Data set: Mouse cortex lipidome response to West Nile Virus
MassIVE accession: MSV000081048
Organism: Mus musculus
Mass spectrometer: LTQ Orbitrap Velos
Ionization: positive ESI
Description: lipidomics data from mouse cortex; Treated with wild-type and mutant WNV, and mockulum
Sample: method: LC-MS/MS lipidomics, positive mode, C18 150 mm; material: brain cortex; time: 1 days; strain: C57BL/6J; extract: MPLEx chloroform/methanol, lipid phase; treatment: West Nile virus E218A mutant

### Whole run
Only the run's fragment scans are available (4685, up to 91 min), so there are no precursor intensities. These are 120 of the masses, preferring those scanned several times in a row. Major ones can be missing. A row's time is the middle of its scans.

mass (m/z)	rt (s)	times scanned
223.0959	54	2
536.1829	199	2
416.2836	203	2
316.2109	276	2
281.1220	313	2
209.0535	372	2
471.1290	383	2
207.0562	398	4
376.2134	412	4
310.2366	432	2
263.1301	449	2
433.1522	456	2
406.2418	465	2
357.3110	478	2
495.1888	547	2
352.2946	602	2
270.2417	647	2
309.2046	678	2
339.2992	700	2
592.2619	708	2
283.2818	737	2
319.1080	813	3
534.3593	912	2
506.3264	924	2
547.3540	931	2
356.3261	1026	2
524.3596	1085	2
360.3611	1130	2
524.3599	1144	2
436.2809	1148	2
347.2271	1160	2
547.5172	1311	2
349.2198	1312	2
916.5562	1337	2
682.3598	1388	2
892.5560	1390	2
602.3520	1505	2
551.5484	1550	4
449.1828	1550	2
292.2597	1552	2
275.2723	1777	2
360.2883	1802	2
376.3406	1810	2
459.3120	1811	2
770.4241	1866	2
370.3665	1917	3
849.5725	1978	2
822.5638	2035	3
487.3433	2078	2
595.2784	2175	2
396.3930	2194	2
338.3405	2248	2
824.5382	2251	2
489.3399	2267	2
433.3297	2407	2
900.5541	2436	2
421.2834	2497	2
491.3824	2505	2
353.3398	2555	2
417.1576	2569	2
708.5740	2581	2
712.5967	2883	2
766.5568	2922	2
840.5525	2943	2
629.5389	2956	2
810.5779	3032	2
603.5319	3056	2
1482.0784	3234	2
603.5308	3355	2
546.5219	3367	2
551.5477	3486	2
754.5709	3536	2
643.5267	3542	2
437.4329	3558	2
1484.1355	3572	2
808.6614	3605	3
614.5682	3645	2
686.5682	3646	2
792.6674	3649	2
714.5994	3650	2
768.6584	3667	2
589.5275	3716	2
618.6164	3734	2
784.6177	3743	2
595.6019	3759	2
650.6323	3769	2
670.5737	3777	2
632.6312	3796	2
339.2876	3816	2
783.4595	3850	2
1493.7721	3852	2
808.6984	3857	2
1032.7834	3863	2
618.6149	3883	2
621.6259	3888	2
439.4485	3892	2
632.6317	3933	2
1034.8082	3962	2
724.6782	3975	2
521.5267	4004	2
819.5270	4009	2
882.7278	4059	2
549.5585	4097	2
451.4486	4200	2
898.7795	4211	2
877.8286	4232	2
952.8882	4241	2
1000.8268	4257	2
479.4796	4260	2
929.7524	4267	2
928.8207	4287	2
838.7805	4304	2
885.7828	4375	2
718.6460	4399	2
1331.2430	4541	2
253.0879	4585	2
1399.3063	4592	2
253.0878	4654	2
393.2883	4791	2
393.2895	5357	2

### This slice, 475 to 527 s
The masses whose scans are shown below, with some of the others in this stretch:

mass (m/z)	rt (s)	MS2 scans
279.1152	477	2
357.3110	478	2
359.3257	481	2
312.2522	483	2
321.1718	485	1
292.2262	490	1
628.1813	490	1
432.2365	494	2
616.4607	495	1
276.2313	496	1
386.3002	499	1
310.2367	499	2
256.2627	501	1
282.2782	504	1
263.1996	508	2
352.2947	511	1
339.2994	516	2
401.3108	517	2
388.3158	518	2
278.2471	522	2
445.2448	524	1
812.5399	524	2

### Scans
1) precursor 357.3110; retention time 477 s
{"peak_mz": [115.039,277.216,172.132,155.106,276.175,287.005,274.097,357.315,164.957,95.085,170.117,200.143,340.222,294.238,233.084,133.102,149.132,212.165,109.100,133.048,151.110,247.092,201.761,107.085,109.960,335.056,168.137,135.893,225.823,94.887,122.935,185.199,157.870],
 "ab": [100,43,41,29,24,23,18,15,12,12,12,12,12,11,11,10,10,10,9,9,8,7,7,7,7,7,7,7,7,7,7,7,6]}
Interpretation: Small ions: 149.132 C11H17+, 115.039 C5H7O3+, 109.100 C8H13+, 95.085 C7H11+. Candidate ion formulas, none certain: C20H41N2O3+, score 0.12.

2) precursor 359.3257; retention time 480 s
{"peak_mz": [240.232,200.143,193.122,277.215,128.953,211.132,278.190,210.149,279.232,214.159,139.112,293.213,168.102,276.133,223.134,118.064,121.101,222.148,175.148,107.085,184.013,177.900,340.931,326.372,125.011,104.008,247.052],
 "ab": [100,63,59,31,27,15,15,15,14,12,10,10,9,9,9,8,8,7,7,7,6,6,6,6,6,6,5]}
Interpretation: Small ions: 139.112 C9H15O+, 121.101 C9H13+, 118.064 C8H8N+, 107.085 C8H11+.

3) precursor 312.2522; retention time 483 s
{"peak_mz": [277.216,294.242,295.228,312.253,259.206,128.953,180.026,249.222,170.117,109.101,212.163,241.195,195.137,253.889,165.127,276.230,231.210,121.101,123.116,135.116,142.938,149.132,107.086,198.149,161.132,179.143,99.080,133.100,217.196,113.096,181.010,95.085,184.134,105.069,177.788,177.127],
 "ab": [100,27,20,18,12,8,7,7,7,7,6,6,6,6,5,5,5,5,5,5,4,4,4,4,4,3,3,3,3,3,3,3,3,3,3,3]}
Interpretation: Composition C18H34NO3+; not identified further.
Peaks:
107.086 = C8H11+
109.101 = C8H13+
121.101 = C9H13+ (loss of C9H21NO3)
123.116 = C9H15+ (loss of C9H19NO3)
135.116 = C10H15+ (loss of C8H19NO3)
149.132 = C11H17+ (loss of C7H17NO3)
165.127 = C11H17O+ (loss of C7H17NO2)
170.117 = C9H16NO2+ (loss of C9H18O)
195.137 = C12H19O2+ (loss of C6H15NO)
212.163 = C12H22NO2+ (loss of C6H12O)
231.210 = C17H27+
241.195 = C18H25+
249.222 = C17H29O+ (loss of CH5NO2)
259.206 = C18H27O+ (loss of 2 H2O + NH3)
277.216 = C18H29O2+ (loss of H2O + NH3)
294.242 = C18H32NO2+ (loss of H2O)
312.253 = C18H34NO3+ (precursor)

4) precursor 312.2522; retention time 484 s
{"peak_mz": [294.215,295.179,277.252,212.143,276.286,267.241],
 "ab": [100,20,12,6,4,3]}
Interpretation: Composition C18H34NO3+; not identified further. A better scan would help confirm this. Some main peaks are unassigned, so the spectrum may be mixed.

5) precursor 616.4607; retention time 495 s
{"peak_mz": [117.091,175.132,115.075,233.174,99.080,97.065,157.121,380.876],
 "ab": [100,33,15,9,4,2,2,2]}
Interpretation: PPG (10), CC(O)COC(C)COC(C)COC(C)COC(C)COC(C)COC(C)COC(C)COC(C)COC(C)CO or a close isomer (C30H62O11, [M+NH4]+). Likely class: Organooxygen compounds.
Peaks:
115.075 = C6H11O2+
117.091 = C6H13O2+
175.132 = C9H19O3+
233.174 = C12H25O4+
Chance of each structure for C30H62O11 [M+NH4]+:
PPG (10), CC(O)COC(C)COC(C)COC(C)COC(C)COC(C)COC(C)COC(C)COC(C)COC(C)CO, p=47%
CC(O)COC(C)COC(C)COC(C)COC(C)COCC(C)OCC(C)OCC(C)OCC(C)OCC(C)O, p=10%
none of these, p=43%

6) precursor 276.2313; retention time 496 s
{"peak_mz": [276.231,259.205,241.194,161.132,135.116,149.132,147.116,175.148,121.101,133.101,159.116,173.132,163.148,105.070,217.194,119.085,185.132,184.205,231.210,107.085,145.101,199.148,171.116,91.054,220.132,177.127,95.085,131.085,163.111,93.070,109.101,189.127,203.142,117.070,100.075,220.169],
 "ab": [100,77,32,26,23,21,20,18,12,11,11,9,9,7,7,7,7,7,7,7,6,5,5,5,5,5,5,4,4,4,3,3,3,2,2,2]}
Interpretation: Composition C18H30NO+; not identified further.
Peaks:
91.054 = C7H7+ (loss of C11H23NO)
93.070 = C7H9+ (loss of C11H21NO)
95.085 = C7H11+ (loss of C11H19NO)
105.070 = C8H9+ (loss of C10H21NO)
107.085 = C8H11+ (loss of C10H19NO)
109.101 = C8H13+ (loss of C10H17NO)
119.085 = C9H11+ (loss of C9H19NO)
121.101 = C9H13+ (loss of C9H17NO)
131.085 = C10H11+ (loss of C8H19NO)
133.101 = C10H13+ (loss of C8H17NO)
135.116 = C10H15+ (loss of C8H15NO)
145.101 = C11H13+ (loss of C7H17NO)
147.116 = C11H15+ (loss of C7H15NO)
149.132 = C11H17+ (loss of C7H13NO)
159.116 = C12H15+ (loss of C6H15NO)
161.132 = C12H17+ (loss of C6H13NO)
163.111 = C11H15O+ (loss of C7H15N)
163.148 = C12H19+ (loss of C6H11NO)
173.132 = C13H17+ (loss of C5H13NO)
175.148 = C13H19+ (loss of C5H11NO)
177.127 = C12H17O+ (loss of C6H13N)
184.205 = C12H26N+ (loss of C6H4O)
199.148 = C15H19+
217.194 = C16H25+ (loss of C2H5NO)
231.210 = C17H27+ (loss of CH3NO)
241.194 = C18H25+ (loss of H2O + NH3)
259.205 = C18H27O+ (loss of NH3)
276.231 = C18H30NO+ (precursor)

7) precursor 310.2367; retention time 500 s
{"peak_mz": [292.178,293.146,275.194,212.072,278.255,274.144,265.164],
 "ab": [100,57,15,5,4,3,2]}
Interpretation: Composition C18H32NO3+; not identified further. A better scan would help confirm this. Some main peaks are unassigned, so the spectrum may be mixed.

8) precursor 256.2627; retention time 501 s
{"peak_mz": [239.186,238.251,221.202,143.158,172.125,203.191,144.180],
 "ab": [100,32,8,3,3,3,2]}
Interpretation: Tentative composition C16H34NO+. A better scan would help confirm this. Some main peaks are unassigned, so the spectrum may be mixed.

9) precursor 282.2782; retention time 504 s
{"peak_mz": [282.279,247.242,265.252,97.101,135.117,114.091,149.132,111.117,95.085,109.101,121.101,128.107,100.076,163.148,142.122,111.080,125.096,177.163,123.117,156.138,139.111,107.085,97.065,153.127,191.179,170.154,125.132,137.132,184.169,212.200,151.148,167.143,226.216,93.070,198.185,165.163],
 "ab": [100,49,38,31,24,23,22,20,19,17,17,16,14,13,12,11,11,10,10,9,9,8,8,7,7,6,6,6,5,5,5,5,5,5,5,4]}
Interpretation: A weak lead: FA 18:1 amide, C18H35NO, [M+H]+.
Peaks:
93.070 = C7H9+
95.085 = C7H11+ (loss of C11H25NO)
97.065 = C6H9O+ (loss of C12H27N)
97.101 = C7H13+ (loss of C11H23NO)
100.076 = C5H10NO+ (loss of C13H26)
107.085 = C8H11+
109.101 = C8H13+ (loss of C10H23NO)
111.080 = C7H11O+ (loss of C11H25N)
111.117 = C8H15+ (loss of C10H21NO)
114.091 = C6H12NO+ (loss of C12H24)
121.101 = C9H13+
123.117 = C9H15+ (loss of C9H21NO)
125.096 = C8H13O+ (loss of C10H23N)
125.132 = C9H17+ (loss of C9H19NO)
128.107 = C7H14NO+ (loss of C11H22)
135.117 = C10H15+
137.132 = C10H17+ (loss of C8H19NO)
139.111 = C9H15O+ (loss of C9H21N)
142.122 = C8H16NO+ (loss of C10H20)
149.132 = C11H17+
151.148 = C11H19+ (loss of C7H17NO)
153.127 = C10H17O+ (loss of C8H19N)
156.138 = C9H18NO+ (loss of C9H18)
165.163 = C12H21+ (loss of C6H15NO)
167.143 = C11H19O+ (loss of C7H17N)
170.154 = C10H20NO+ (loss of C8H16)
184.169 = C11H22NO+ (loss of C7H14)
198.185 = C12H24NO+ (loss of C6H12)
212.200 = C13H26NO+ (loss of C5H10)
226.216 = C14H28NO+ (loss of C4H8)
247.242 = C18H31+ (loss of H2O + NH3)
265.252 = C18H33O+ (loss of NH3)
282.279 = C18H36NO+ (precursor)

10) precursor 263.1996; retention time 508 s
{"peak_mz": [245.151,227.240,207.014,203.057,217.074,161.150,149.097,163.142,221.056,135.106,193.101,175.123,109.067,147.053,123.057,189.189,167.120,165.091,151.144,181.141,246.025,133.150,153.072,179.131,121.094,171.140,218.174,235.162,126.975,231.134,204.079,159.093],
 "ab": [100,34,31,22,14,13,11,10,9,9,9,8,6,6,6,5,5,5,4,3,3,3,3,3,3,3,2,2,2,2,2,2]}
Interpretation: Composition C17H27O2+; not identified further. A better scan would help confirm this. Some main peaks are unassigned, so the spectrum may be mixed.

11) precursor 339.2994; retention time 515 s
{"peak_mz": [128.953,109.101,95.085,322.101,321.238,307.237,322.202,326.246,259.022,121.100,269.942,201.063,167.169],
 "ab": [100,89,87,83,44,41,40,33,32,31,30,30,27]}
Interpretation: Tentative composition C20H39N2O2+. A better scan would help confirm this.

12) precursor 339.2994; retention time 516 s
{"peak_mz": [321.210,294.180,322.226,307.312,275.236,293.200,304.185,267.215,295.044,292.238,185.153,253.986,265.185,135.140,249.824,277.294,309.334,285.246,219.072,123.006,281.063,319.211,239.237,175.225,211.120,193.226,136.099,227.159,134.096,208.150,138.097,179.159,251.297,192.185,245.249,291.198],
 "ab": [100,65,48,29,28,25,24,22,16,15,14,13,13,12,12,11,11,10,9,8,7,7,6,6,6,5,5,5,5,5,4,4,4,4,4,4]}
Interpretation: Tentative composition C20H39N2O2+. A better scan would help confirm this. Some main peaks are unassigned, so the spectrum may be mixed.

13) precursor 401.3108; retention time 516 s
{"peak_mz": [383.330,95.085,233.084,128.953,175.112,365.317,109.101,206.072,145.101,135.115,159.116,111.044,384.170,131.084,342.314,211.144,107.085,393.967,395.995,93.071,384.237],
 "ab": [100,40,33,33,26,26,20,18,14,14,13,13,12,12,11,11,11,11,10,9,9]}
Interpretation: Small ions: 159.116 C12H15+, 145.101 C11H13+, 111.044 C6H7O2+, 109.101 C8H13+, 107.085 C8H11+, 95.085 C7H11+.

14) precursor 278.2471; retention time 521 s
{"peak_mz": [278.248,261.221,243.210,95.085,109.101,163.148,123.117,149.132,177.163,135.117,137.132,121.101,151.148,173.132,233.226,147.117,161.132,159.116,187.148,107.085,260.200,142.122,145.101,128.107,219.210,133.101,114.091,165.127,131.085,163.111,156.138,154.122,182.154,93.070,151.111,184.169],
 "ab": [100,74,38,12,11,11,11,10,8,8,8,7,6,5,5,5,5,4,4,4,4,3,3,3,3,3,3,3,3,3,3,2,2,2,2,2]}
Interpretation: Composition C18H32NO+; not identified further.
Peaks:
95.085 = C7H11+ (loss of C11H21NO)
107.085 = C8H11+ (loss of C10H21NO)
109.101 = C8H13+ (loss of C10H19NO)
114.091 = C6H12NO+ (loss of C12H20)
121.101 = C9H13+ (loss of C9H19NO)
123.117 = C9H15+ (loss of C9H17NO)
128.107 = C7H14NO+ (loss of C11H18)
133.101 = C10H13+ (loss of C8H19NO)
135.117 = C10H15+ (loss of C8H17NO)
137.132 = C10H17+ (loss of C8H15NO)
142.122 = C8H16NO+ (loss of C10H16)
145.101 = C11H13+
147.117 = C11H15+ (loss of C7H17NO)
149.132 = C11H17+ (loss of C7H15NO)
151.148 = C11H19+ (loss of C7H13NO)
161.132 = C12H17+ (loss of C6H15NO)
163.148 = C12H19+ (loss of C6H13NO)
177.163 = C13H21+ (loss of C5H11NO)
219.210 = C16H27+ (loss of C2H5NO)
233.226 = C17H29+ (loss of CH3NO)
243.210 = C18H27+ (loss of H2O + NH3)
261.221 = C18H29O+ (loss of NH3)
278.248 = C18H32NO+ (precursor)

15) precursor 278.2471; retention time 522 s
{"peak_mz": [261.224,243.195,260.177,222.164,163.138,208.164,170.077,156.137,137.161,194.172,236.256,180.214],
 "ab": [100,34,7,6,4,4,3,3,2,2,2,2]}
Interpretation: Composition C18H32NO+; not identified further. A better scan would help confirm this.

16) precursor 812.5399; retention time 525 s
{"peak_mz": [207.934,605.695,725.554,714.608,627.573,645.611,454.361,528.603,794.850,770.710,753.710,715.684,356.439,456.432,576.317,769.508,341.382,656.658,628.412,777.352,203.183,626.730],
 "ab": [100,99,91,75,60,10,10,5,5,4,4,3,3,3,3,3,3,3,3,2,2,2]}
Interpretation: Tentative composition C44H79NO10P+. Some main peaks are unassigned, so the spectrum may be mixed.

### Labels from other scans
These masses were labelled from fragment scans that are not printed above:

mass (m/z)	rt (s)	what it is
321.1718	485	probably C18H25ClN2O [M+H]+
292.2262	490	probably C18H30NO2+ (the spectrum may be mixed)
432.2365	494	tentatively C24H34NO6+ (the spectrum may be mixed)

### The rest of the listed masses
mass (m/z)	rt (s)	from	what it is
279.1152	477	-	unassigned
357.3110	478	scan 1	unassigned
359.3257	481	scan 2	unassigned
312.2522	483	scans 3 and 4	C18H34NO3+
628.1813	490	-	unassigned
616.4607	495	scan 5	PPG (10) or an isomer, C30H62O11 [M+NH4]+, usually a lab contaminant
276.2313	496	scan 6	C18H30NO+
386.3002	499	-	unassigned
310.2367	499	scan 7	probably C18H32NO3+ (the spectrum may be mixed)
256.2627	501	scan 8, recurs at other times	tentatively C16H34NO+ (the spectrum may be mixed) (perhaps background, or a peak's tail)
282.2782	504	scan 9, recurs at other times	tentatively FA 18:1 amide, C18H35NO [M+H]+, usually a lab contaminant (perhaps background, or a peak's tail)
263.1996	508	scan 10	probably C17H27O2+ (the spectrum may be mixed)
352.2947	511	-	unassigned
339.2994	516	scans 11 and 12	tentatively C20H39N2O2+
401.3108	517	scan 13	unassigned
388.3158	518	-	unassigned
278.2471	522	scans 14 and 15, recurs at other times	C18H32NO+ (perhaps background, or a peak's tail)
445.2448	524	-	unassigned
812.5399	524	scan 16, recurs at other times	tentatively C44H79NO10P+ (the spectrum may be mixed) (perhaps background, or a peak's tail)